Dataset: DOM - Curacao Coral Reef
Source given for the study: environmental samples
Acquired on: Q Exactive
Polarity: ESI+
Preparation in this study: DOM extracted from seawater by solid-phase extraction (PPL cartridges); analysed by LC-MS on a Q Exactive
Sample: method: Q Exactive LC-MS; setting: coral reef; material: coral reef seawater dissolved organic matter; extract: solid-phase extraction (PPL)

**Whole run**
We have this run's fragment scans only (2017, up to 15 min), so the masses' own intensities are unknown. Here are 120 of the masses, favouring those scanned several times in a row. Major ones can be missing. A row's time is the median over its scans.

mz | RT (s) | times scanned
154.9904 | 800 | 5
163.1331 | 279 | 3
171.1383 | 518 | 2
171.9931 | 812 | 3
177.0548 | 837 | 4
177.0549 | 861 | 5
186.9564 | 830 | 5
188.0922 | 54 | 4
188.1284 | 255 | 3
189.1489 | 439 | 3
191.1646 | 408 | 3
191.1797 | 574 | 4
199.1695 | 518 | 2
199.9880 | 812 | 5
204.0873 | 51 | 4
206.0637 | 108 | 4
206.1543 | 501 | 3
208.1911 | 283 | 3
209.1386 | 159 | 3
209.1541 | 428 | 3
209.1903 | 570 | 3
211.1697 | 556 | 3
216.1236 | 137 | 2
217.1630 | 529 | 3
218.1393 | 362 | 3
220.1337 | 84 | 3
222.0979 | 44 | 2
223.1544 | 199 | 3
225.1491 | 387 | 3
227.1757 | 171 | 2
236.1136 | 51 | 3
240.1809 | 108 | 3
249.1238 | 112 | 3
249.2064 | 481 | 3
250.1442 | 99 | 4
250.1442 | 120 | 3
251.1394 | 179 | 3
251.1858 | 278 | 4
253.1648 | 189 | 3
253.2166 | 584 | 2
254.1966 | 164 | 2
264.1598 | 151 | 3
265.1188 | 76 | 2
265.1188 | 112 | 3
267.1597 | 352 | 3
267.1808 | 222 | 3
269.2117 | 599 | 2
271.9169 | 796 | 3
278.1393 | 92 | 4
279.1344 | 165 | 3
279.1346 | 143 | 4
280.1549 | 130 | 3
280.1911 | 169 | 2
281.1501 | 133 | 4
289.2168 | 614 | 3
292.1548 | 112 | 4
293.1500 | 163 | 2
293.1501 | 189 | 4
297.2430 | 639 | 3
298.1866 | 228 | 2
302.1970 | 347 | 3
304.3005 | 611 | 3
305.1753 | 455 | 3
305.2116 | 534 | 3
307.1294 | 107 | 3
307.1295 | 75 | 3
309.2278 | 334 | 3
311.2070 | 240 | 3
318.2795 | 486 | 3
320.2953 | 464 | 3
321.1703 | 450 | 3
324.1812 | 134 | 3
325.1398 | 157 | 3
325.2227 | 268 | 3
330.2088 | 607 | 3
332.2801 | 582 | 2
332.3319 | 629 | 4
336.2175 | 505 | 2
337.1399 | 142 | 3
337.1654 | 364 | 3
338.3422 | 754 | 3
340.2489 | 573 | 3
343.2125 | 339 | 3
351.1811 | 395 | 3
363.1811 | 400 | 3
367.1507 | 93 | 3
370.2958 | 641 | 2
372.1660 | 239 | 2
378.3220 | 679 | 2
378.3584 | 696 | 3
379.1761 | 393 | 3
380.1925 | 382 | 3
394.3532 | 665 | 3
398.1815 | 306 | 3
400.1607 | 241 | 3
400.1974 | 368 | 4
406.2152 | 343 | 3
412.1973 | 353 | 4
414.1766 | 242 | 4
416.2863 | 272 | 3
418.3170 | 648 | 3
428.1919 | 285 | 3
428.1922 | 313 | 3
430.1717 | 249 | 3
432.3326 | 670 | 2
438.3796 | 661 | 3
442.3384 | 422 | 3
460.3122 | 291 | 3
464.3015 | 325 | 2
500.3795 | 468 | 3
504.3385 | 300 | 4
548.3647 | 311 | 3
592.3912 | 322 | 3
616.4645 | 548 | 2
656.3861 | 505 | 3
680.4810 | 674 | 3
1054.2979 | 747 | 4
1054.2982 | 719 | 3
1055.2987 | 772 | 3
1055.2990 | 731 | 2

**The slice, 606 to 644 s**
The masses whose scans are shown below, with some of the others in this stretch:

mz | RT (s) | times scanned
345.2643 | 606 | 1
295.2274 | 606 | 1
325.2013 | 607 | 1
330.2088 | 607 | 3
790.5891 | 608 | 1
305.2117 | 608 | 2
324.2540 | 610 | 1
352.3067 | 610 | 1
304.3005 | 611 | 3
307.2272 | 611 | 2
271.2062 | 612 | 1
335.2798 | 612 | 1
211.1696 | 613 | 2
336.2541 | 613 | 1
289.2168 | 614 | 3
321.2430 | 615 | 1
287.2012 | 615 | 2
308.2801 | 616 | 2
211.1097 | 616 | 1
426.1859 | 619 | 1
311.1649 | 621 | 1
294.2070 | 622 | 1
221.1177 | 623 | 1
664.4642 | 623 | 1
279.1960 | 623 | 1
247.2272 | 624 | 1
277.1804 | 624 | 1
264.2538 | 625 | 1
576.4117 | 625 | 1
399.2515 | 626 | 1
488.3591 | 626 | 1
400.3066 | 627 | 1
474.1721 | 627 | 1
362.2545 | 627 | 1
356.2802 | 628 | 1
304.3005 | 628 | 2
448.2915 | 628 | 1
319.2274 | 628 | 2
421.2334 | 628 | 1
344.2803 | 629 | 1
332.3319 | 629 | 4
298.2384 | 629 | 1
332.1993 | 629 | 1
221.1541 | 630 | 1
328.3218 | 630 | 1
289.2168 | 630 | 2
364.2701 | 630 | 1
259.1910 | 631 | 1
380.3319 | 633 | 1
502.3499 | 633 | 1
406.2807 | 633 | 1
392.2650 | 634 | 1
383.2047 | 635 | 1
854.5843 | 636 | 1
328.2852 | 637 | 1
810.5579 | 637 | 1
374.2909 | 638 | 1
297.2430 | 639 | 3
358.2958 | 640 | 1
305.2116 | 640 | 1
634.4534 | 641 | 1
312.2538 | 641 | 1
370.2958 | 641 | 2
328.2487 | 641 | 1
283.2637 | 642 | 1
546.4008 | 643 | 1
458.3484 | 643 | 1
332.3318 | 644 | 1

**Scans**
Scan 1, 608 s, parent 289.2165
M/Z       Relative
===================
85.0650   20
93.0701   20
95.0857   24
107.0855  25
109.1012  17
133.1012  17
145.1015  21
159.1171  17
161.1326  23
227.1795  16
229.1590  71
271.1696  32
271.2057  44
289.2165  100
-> Composition C19H29O2+; not identified further.
Peak formulas, by exact mass:
85.0650 C5H9O+
93.0701 C7H9+
95.0857 C7H11+
107.0855 C8H11+
109.1012 C8H13+
133.1012 C10H13+
145.1015 C11H13+
159.1171 C12H15+
161.1326 C12H17+
227.1795 C17H23+ loss of C2H6O2
229.1590 C16H21O+ loss of C3H8O
271.2057 C19H27O+ loss of H2O
289.2165 precursor

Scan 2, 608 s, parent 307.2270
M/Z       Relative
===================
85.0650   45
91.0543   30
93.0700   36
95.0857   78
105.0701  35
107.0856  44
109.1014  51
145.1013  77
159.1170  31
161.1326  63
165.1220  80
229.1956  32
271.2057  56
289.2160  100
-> Composition C19H31O3+; not identified further.
Peak formulas, by exact mass:
85.0650 C5H9O+
91.0543 C7H7+
93.0700 C7H9+
95.0857 C7H11+
105.0701 C8H9+
107.0856 C8H11+
109.1014 C8H13+
145.1013 C11H13+
159.1170 C12H15+
161.1326 C12H17+
229.1956 C17H25+ loss of C2H6O3
271.2057 C19H27O+ loss of 2 H2O
289.2160 C19H29O2+ loss of H2O

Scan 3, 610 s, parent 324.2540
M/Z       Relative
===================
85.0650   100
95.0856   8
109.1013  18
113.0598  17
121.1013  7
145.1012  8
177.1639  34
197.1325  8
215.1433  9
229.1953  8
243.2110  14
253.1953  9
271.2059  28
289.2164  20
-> Ion formula probably C19H34NO3+. Another ion of the same compound would help confirm this.
Peak formulas, by exact mass:
85.0650 C5H9O+
95.0856 C7H11+
109.1013 C8H13+
113.0598 C6H9O2+
121.1013 C9H13+
145.1012 C11H13+
177.1639 C13H21+
229.1953 C17H25+
243.2110 C18H27+
253.1953 C19H25+
271.2059 C19H27O+ loss of 2 H2O + NH3
289.2164 C19H29O2+ loss of H2O + NH3

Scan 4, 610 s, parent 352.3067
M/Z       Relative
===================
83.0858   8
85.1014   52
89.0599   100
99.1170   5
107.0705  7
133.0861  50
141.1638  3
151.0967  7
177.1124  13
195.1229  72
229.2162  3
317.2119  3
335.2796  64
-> Likely formula C18H38O5 ([M+NH4]+, ion C18H42NO5+). Likely class: Organooxygen compounds.
Structure candidates for C18H38O5 [M+NH4]+, most likely first:
2-[2-[2-(2-decoxyethoxy)ethoxy]ethoxy]ethanol, CCCCCCCCCCOCCOCCOCCOCCO (0.37)
2-[2-[2-[2-(8-methylnonoxy)ethoxy]ethoxy]ethoxy]ethanol, CC(C)CCCCCCCOCCOCCOCCOCCO (0.05)
something else (0.58)
Peak formulas, by exact mass:
83.0858 C6H11+
85.1014 C6H13+
99.1170 C7H15+
107.0705 C4H11O3+
151.0967 C6H15O4+
195.1229 C8H19O5+
335.2796 C18H39O5+ loss of NH3

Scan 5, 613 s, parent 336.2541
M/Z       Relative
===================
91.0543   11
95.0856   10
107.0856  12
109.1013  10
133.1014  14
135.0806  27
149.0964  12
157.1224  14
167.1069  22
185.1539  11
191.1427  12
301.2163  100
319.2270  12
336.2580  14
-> Composition C20H34NO3+; not identified further.
Peak formulas, by exact mass:
91.0543 C7H7+
95.0856 C7H11+
107.0856 C8H11+
109.1013 C8H13+
133.1014 C10H13+
135.0806 C9H11O+
149.0964 C10H13O+
157.1224 C9H17O2+
167.1069 C10H15O2+
185.1539 C11H21O2+
191.1427 C13H19O+
301.2163 C20H29O2+ loss of H2O + NH3
319.2270 C20H31O3+ loss of NH3

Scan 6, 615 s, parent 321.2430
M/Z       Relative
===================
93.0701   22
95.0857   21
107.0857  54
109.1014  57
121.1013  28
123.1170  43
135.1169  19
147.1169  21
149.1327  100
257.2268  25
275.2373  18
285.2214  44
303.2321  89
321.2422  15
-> Composition C20H33O3+; not identified further. Likely class: Prenol lipids.
Peak formulas, by exact mass:
93.0701 C7H9+
95.0857 C7H11+
107.0857 C8H11+
109.1014 C8H13+
121.1013 C9H13+
123.1170 C9H15+
135.1169 C10H15+
147.1169 C11H15+
149.1327 C11H17+
257.2268 C19H29+ loss of CH2O2 + H2O
275.2373 C19H31O+ loss of CH2O2
285.2214 C20H29O+ loss of 2 H2O
303.2321 C20H31O2+ loss of H2O
321.2422 precursor

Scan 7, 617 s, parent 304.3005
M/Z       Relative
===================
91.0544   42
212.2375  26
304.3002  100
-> [M]+ of C21H38N: Benzododecinium, CCCCCCCCCCCC[N+](C)(C)Cc1ccccc1, or an isomer much like it. Likely class: Benzene and substituted derivatives.
Peak formulas, by exact mass:
91.0544 C7H7+
212.2375 C14H30N+ loss of C7H8
304.3002 precursor

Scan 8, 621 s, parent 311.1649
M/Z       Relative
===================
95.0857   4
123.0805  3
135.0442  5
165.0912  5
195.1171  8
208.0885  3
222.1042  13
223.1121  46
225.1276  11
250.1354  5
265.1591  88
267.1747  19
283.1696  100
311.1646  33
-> Composition C20H23O3+; not identified further.
Peak formulas, by exact mass:
135.0442 C8H7O2+
165.0912 C10H13O2+
195.1171 C15H15+
222.1042 C16H14O+•
223.1121 C16H15O+ loss of C4H8O2
225.1276 C16H17O+ loss of C4H6O2
265.1591 C19H21O+ loss of CH2O2
267.1747 C19H23O+ loss of CO2
283.1696 C19H23O2+ loss of CO
311.1646 precursor

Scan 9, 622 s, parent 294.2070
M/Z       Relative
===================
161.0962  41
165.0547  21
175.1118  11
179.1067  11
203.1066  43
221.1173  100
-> Composition C17H28NO3+; not identified further. Likely class: Benzene and substituted derivatives.
Peak formulas, by exact mass:
161.0962 C11H13O+
165.0547 C9H9O3+
175.1118 C12H15O+
179.1067 C11H15O2+
221.1173 C13H17O3+ loss of C4H11N

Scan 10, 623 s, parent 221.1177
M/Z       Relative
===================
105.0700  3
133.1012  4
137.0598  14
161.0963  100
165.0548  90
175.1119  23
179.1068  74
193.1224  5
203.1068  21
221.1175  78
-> Composition C13H17O3+; not identified further.
Peak formulas, by exact mass:
133.1012 C10H13+ loss of C3H4O3
137.0598 C8H9O2+ loss of C5H8O
161.0963 C11H13O+ loss of C2H4O2
165.0548 C9H9O3+ loss of C4H8
175.1119 C12H15O+ loss of CH2O2
179.1068 C11H15O2+ loss of C2H2O
193.1224 C12H17O2+ loss of CO
203.1068 C13H15O2+ loss of H2O
221.1175 precursor

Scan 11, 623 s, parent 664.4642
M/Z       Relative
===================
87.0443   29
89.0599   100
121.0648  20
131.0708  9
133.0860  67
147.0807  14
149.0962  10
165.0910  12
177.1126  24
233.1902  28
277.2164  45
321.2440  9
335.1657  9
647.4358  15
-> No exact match. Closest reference: Nonoxynol-9, CCCCCCCCCc1ccc(OCCOCCOCCOCCOCCOCCOCCOCCOCCO)cc1 ([M+NH4]+ 634.4525), shifted by +30.0106 (+CH2O). Likely C34H62O11, observed as [M+NH4]+. Treat the relationship as a lead only.
Peak formulas, by exact mass:
87.0443 C4H7O2+
89.0599 C4H9O2+
121.0648 C8H9O+
131.0708 C6H11O3+
133.0860 C6H13O3+
147.0807 C10H11O+
149.0962 C10H13O+
165.0910 C10H13O2+
177.1126 C8H17O4+
277.2164 C18H29O2+
647.4358 C34H63O11+ loss of NH3

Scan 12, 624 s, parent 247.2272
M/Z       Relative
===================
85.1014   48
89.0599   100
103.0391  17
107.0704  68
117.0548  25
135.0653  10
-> Composition C14H31O3+; not identified further.
Peak formulas, by exact mass:
85.1014 C6H13+
107.0704 C4H11O3+

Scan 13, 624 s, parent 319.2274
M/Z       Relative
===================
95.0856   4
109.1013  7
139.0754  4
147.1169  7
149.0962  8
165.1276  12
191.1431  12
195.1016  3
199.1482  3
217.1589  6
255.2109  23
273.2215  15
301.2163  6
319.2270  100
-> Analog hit: 7-hydroxy-1,4a-dimethyl-9-oxo-7-propan-2-yl-2,3,4,4b,5,6,10,10a-octahydrophenanthrene-1-carboxylic acid | CC(C)C1(O)C=C2C(=O)CC3C(C)(C(=O)O)CCCC3(C)C2CC1 | [M+H-H2O]+ | delta +2.0157 | +H2. That gives C20H31O3+. Most simply two more hydrogens (a reduced form), position undetermined. The scaffold is a hypothesis.
Peak formulas, by exact mass:
95.0856 C7H11+
109.1013 C8H13+
139.0754 C8H11O2+
147.1169 C11H15+
149.0962 C10H13O+
165.1276 C11H17O+
191.1431 C13H19O+
199.1482 C15H19+
217.1589 C15H21O+
255.2109 C19H27+ loss of CH2O2 + H2O
273.2215 C19H29O+ loss of CH2O2
301.2163 C20H29O2+ loss of H2O
319.2270 precursor

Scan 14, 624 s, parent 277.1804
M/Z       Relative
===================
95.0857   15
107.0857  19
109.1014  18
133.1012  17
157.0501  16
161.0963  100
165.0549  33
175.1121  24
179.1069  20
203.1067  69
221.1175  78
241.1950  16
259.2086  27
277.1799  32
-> Composition C17H25O3+; not identified further.
Peak formulas, by exact mass:
95.0857 C7H11+
107.0857 C8H11+
109.1014 C8H13+
133.1012 C10H13+
161.0963 C11H13O+
165.0549 C9H9O3+
175.1121 C12H15O+
179.1069 C11H15O2+ loss of C6H10O
203.1067 C13H15O2+ loss of C4H10O
221.1175 C13H17O3+ loss of C4H8
277.1799 precursor

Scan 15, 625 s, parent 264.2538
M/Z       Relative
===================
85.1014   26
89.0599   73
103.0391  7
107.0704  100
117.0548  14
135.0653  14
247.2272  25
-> Likely formula C14H30O3 ([M+NH4]+, ion C14H34NO3+). Likely class: Organooxygen compounds.
Structure candidates for C14H30O3 [M+NH4]+, most likely first:
2-(2-decoxyethoxy)ethanol, CCCCCCCCCCOCCOCCO (0.30)
2-[2-(8-methylnonoxy)ethoxy]ethanol, CC(C)CCCCCCCOCCOCCO (0.07)
something else (0.63)
Peak formulas, by exact mass:
85.1014 C6H13+
107.0704 C4H11O3+
247.2272 C14H31O3+ loss of NH3

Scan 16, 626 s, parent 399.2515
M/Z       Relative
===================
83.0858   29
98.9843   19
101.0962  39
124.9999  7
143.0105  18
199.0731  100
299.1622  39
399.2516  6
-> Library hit: Tri(butoxyethyl)phosphate; C18H39O7P; [M+H]+; CCCCOCCOP(=O)(OCCOCCCC)OCCOCCCC. Stereochemistry is not determined. Belongs to Organic acids and derivatives / Organic phosphoric acids and derivatives.
Peak formulas, by exact mass:
83.0858 C6H11+
98.9843 H4O4P+
101.0962 C6H13O+ (*CCOCCCC)
124.9999 C2H6O4P+
143.0105 C2H8O5P+
199.0731 C6H16O5P+
299.1622 C12H28O6P+ (*OP(=O)(OCCOCCCC)OCCOCCCC)
399.2516 precursor

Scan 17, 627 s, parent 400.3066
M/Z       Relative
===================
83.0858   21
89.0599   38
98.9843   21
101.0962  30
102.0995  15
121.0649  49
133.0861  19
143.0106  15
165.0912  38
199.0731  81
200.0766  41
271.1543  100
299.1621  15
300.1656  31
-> Likely formula C22H38O5 ([M+NH4]+, ion C22H42NO5+). Likely class: Benzene and substituted derivatives.
Structure candidates for C22H38O5 [M+NH4]+, most likely first:
Triton X-45(n=4), CC(C)(C)CC(C)(C)c1ccc(OCCOCCOCCOCCO)cc1 (0.44)
something else (0.56)
Peak formulas, by exact mass:
83.0858 C6H11+
101.0962 C6H13O+
121.0649 C8H9O+
165.0912 C10H13O2+
271.1543 C14H23O5+

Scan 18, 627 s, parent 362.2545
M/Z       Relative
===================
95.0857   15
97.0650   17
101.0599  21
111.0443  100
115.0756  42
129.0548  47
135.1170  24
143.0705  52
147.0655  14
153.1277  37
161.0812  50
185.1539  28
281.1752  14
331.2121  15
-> Composition C18H36NO6+; not identified further. Likely class: Fatty Acyls.
Peak formulas, by exact mass:
95.0857 C7H11+
97.0650 C6H9O+
101.0599 C5H9O2+
111.0443 C6H7O2+
115.0756 C6H11O2+
129.0548 C6H9O3+
135.1170 C10H15+
143.0705 C7H11O3+
147.0655 C6H11O4+
153.1277 C10H17O+
161.0812 C7H13O4+
185.1539 C11H21O2+
281.1752 C16H25O4+
331.2121 C17H31O6+ loss of CH5N

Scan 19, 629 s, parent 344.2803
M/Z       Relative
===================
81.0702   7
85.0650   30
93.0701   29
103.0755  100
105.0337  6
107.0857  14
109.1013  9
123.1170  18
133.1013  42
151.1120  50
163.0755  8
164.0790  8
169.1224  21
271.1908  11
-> Composition C19H38NO4+; not identified further.
Peak formulas, by exact mass:
81.0702 C6H9+
85.0650 C5H9O+
93.0701 C7H9+
103.0755 C5H11O2+
105.0337 C7H5O+
107.0857 C8H11+
109.1013 C8H13+
123.1170 C9H15+
133.1013 C10H13+
151.1120 C10H15O+
163.0755 C10H11O2+
169.1224 C10H17O2+
271.1908 C15H27O4+ loss of C4H11N

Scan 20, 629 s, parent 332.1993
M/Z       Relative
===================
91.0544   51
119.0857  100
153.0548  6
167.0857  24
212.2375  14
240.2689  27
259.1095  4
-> Tentative formulas, best first: C16H31NO4P+, score 0.20. Small ions: 119.0857 C9H11+, 91.0544 C7H7+. Possible markers: 91.0544 (benzyl or tropylium).

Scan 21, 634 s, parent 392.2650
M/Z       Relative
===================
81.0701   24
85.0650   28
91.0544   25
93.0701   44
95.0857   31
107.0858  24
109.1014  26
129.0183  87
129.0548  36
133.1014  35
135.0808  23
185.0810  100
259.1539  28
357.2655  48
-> Ion formula probably C19H38NO7+.
Peak formulas, by exact mass:
81.0701 C6H9+
85.0650 C5H9O+
91.0544 C7H7+
93.0701 C7H9+
95.0857 C7H11+
107.0858 C8H11+
109.1014 C8H13+
129.0183 C5H5O4+
129.0548 C6H9O3+
133.1014 C10H13+
135.0808 C9H11O+
185.0810 C9H13O4+
259.1539 C13H23O5+

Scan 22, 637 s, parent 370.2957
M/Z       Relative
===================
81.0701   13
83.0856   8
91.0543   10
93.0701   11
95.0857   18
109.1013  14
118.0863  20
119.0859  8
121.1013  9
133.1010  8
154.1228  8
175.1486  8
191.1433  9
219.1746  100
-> Ion formula probably C21H40NO4+.

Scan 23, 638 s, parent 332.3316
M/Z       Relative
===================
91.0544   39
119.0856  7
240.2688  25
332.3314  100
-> Composition C23H42N+; not identified further. Likely class: Benzene and substituted derivatives.
Peak formulas, by exact mass:
91.0544 C7H7+
119.0856 C9H11+
240.2688 C16H34N+ loss of C7H8
332.3314 precursor

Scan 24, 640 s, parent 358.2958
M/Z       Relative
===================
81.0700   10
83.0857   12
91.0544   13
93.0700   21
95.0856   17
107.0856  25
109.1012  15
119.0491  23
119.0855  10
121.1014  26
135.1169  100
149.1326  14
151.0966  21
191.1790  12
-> Composition C20H40NO4+; not identified further.
Peak formulas, by exact mass:
81.0700 C6H9+
83.0857 C6H11+
91.0544 C7H7+
93.0700 C7H9+
95.0856 C7H11+
107.0856 C8H11+
109.1012 C8H13+
119.0491 C8H7O+
119.0855 C9H11+
121.1014 C9H13+
135.1169 C10H15+
149.1326 C11H17+
151.0966 C6H15O4+
191.1790 C14H23+

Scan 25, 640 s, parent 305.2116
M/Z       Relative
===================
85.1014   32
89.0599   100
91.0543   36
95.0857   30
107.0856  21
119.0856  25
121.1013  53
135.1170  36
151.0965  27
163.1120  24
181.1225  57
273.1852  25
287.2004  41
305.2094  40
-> Composition C19H29O3+; not identified further.
Peak formulas, by exact mass:
85.1014 C6H13+
91.0543 C7H7+
95.0857 C7H11+
107.0856 C8H11+
119.0856 C9H11+
121.1013 C9H13+
135.1170 C10H15+
163.1120 C11H15O+
181.1225 C11H17O2+
273.1852 C18H25O2+ loss of CH4O
287.2004 C19H27O2+ loss of H2O
305.2094 precursor

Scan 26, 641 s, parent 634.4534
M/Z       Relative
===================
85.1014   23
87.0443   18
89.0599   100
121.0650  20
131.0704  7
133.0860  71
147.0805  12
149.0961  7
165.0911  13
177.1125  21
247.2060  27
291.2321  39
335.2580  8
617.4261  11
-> Level 2: Nonoxynol-9 | C33H60O10 | [M+NH4]+ | C(COCCOCCOCCO)OCCOCCOCCOCCOCCOc1ccc(CCCCCCCCC)cc1 No standard was run, so an isomer is possible. Class: Benzenoids > Phenol ethers.
Peak formulas, by exact mass:
85.1014 C6H13+ (*CCCCCC)
87.0443 C4H7O2+
89.0599 C4H9O2+ (*CCOCCO)
121.0650 C8H9O+
131.0704 C6H11O3+
133.0860 C6H13O3+ (*CCOCCOCCO)
147.0805 C10H11O+
149.0961 C10H13O+
165.0911 C10H13O2+
177.1125 C8H17O4+ (*CCOCCOCCOCCO)
247.2060 C17H27O+ (*CCOc1ccc(CCCCCCCCC)cc1)
291.2321 C19H31O2+ (*CCOCCOc1ccc(CCCCCCCCC)cc1)
335.2580 C21H35O3+ (*CCOCCOCCOc1ccc(CCCCCCCCC)cc1)
617.4261 C33H61O10+ loss of NH3

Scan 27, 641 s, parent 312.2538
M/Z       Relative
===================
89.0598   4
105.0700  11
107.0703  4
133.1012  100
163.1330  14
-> Likely formula C18H30O3 ([M+NH4]+, ion C18H34NO3+).
Peak formulas, by exact mass:
105.0700 C8H9+
107.0703 C4H11O3+
133.1012 C10H13+
163.1330 C8H19O3+

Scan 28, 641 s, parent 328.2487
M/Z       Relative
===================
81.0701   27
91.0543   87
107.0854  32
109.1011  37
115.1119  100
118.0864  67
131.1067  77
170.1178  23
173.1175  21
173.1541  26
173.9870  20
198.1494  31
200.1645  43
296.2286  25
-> Likely formula C18H33NO4 ([M+H]+, ion C18H34NO4+).
Structure candidates for C18H33NO4 [M+H]+, most likely first:
10-nitrooleic acid, CCCCCCCCC(=CCCCCCCCC(=O)O)[N+](=O)[O-] (0.29)
9-nitrooctadecenoic acid, CCCCCCCCC=C(CCCCCCCC(=O)O)[N+](=O)[O-] (0.06)
something else (0.65)
Peak formulas, by exact mass:
81.0701 C6H9+
91.0543 C7H7+
107.0854 C8H11+
109.1011 C8H13+
115.1119 C7H15O+
118.0864 C5H12NO2+
131.1067 C7H15O2+
170.1178 C9H16NO2+
173.1175 C9H17O3+
173.1541 C10H21O2+
198.1494 C11H20NO2+
200.1645 C11H22NO2+

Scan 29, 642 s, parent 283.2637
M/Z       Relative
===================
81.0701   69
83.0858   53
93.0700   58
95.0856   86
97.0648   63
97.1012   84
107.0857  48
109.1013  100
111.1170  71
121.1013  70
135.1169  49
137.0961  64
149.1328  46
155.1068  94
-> [M+H]+ of C18H34O2. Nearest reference: FA 18:1; the fit is partial. Double-bond position and branching are not determined. Compound class: fatty acid.
Peak formulas, by exact mass:
81.0701 C6H9+
83.0858 C6H11+
93.0700 C7H9+
95.0856 C7H11+
97.0648 C6H9O+
97.1012 C7H13+
107.0857 C8H11+
109.1013 C8H13+
111.1170 C8H15+
121.1013 C9H13+
135.1169 C10H15+
149.1328 C11H17+

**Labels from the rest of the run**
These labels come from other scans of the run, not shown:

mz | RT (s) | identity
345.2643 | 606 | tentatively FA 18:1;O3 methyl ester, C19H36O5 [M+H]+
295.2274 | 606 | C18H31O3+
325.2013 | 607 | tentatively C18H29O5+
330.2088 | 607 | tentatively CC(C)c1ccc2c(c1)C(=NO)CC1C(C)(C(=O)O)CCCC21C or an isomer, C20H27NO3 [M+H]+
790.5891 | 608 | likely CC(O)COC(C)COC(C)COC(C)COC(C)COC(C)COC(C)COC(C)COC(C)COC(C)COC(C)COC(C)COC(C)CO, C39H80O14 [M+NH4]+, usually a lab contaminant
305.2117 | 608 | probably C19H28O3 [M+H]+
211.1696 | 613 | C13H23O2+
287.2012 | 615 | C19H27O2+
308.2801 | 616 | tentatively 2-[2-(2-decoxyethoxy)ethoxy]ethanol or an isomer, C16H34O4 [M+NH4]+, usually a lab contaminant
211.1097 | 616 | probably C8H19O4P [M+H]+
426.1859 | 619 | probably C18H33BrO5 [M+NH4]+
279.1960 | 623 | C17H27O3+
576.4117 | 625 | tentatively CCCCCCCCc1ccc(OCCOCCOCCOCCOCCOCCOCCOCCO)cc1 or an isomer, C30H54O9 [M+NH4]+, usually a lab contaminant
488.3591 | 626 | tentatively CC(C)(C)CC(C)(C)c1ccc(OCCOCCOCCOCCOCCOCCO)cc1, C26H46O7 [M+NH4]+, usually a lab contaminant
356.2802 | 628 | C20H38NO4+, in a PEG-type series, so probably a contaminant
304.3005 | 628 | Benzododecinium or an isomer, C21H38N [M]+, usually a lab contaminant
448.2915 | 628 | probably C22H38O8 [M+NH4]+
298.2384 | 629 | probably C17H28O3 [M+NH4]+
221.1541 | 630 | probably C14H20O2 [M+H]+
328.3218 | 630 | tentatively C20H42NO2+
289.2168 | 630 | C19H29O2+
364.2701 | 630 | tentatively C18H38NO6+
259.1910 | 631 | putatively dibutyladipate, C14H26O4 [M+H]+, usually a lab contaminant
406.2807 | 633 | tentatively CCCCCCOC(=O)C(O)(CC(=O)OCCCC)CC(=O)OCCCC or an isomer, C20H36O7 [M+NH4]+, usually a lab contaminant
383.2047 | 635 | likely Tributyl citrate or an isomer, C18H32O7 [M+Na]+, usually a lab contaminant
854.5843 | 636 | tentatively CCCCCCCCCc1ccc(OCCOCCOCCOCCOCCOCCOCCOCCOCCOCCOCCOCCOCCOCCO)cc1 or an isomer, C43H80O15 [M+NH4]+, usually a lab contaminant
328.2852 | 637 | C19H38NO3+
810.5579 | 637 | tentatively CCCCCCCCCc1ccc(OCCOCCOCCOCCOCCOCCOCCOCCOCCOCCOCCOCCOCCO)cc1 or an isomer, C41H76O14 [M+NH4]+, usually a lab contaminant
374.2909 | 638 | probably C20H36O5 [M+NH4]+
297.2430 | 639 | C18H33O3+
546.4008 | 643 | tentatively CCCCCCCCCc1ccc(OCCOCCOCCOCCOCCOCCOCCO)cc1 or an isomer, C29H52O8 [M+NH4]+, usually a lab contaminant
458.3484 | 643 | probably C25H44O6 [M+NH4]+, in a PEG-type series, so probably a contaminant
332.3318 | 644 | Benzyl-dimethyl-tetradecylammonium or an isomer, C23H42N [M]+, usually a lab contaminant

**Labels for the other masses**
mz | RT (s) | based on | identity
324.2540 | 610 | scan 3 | tentatively C19H34NO3+
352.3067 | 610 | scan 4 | probably C18H38O5 [M+NH4]+
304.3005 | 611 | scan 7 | Benzododecinium or an isomer, C21H38N [M]+, usually a lab contaminant
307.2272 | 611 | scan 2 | C19H31O3+
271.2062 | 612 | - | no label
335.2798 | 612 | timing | probably [M+H]+ of the molecule that gives 352.3067 (C18H38O5)
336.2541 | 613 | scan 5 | C20H34NO3+
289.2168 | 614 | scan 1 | C19H29O2+
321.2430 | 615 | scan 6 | C20H33O3+
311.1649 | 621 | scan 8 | C20H23O3+
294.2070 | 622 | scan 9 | C17H28NO3+
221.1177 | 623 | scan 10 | C13H17O3+
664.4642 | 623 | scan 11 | probably C34H62O11 [M+NH4]+
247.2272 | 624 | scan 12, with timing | probably [M+H]+ of the molecule that gives 264.2538 (C14H30O3)
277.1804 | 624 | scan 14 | C17H25O3+
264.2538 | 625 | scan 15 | probably C14H30O3 [M+NH4]+
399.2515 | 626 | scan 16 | putatively Tri(butoxyethyl)phosphate, C18H39O7P [M+H]+, usually a lab contaminant
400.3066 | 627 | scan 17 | probably C22H38O5 [M+NH4]+, in a PEG-type series, so probably a contaminant
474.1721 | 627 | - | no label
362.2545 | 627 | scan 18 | C18H36NO6+
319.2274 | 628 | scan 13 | C20H31O3+
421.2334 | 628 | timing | probably [M+Na]+ of the molecule that gives 399.2515 (putatively Tri(butoxyethyl)phosphate), usually a lab contaminant
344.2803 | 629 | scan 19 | C19H38NO4+
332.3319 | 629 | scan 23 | C23H42N+
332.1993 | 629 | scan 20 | no label
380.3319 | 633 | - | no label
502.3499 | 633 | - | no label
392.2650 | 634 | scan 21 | tentatively C19H38NO7+
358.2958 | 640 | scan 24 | C20H40NO4+
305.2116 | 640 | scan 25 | C19H29O3+
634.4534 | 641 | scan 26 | putatively Nonoxynol-9, C33H60O10 [M+NH4]+, usually a lab contaminant
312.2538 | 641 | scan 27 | probably C18H30O3 [M+NH4]+, in a PEG-type series, so probably a contaminant
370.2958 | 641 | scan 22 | tentatively C21H40NO4+, in a PEG-type series, so probably a contaminant
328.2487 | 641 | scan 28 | probably C18H33NO4 [M+H]+
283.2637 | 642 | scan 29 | tentatively FA 18:1 or an isomer, C18H34O2 [M+H]+

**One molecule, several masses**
- At 610 s, 2 masses probably come from one molecule, C18H38O5: 352.3067 [M+NH4]+ and 335.2798 [M+H]+.
- At 625 s, 2 masses probably come from one molecule, C14H30O3: 264.2538 [M+NH4]+ and 247.2272 [M+H]+.
- At 626 s, 2 masses probably come from one molecule, putatively Tri(butoxyethyl)phosphate (C18H39O7P), usually a lab contaminant: 399.2515 [M+H]+ and 421.2334 [M+Na]+.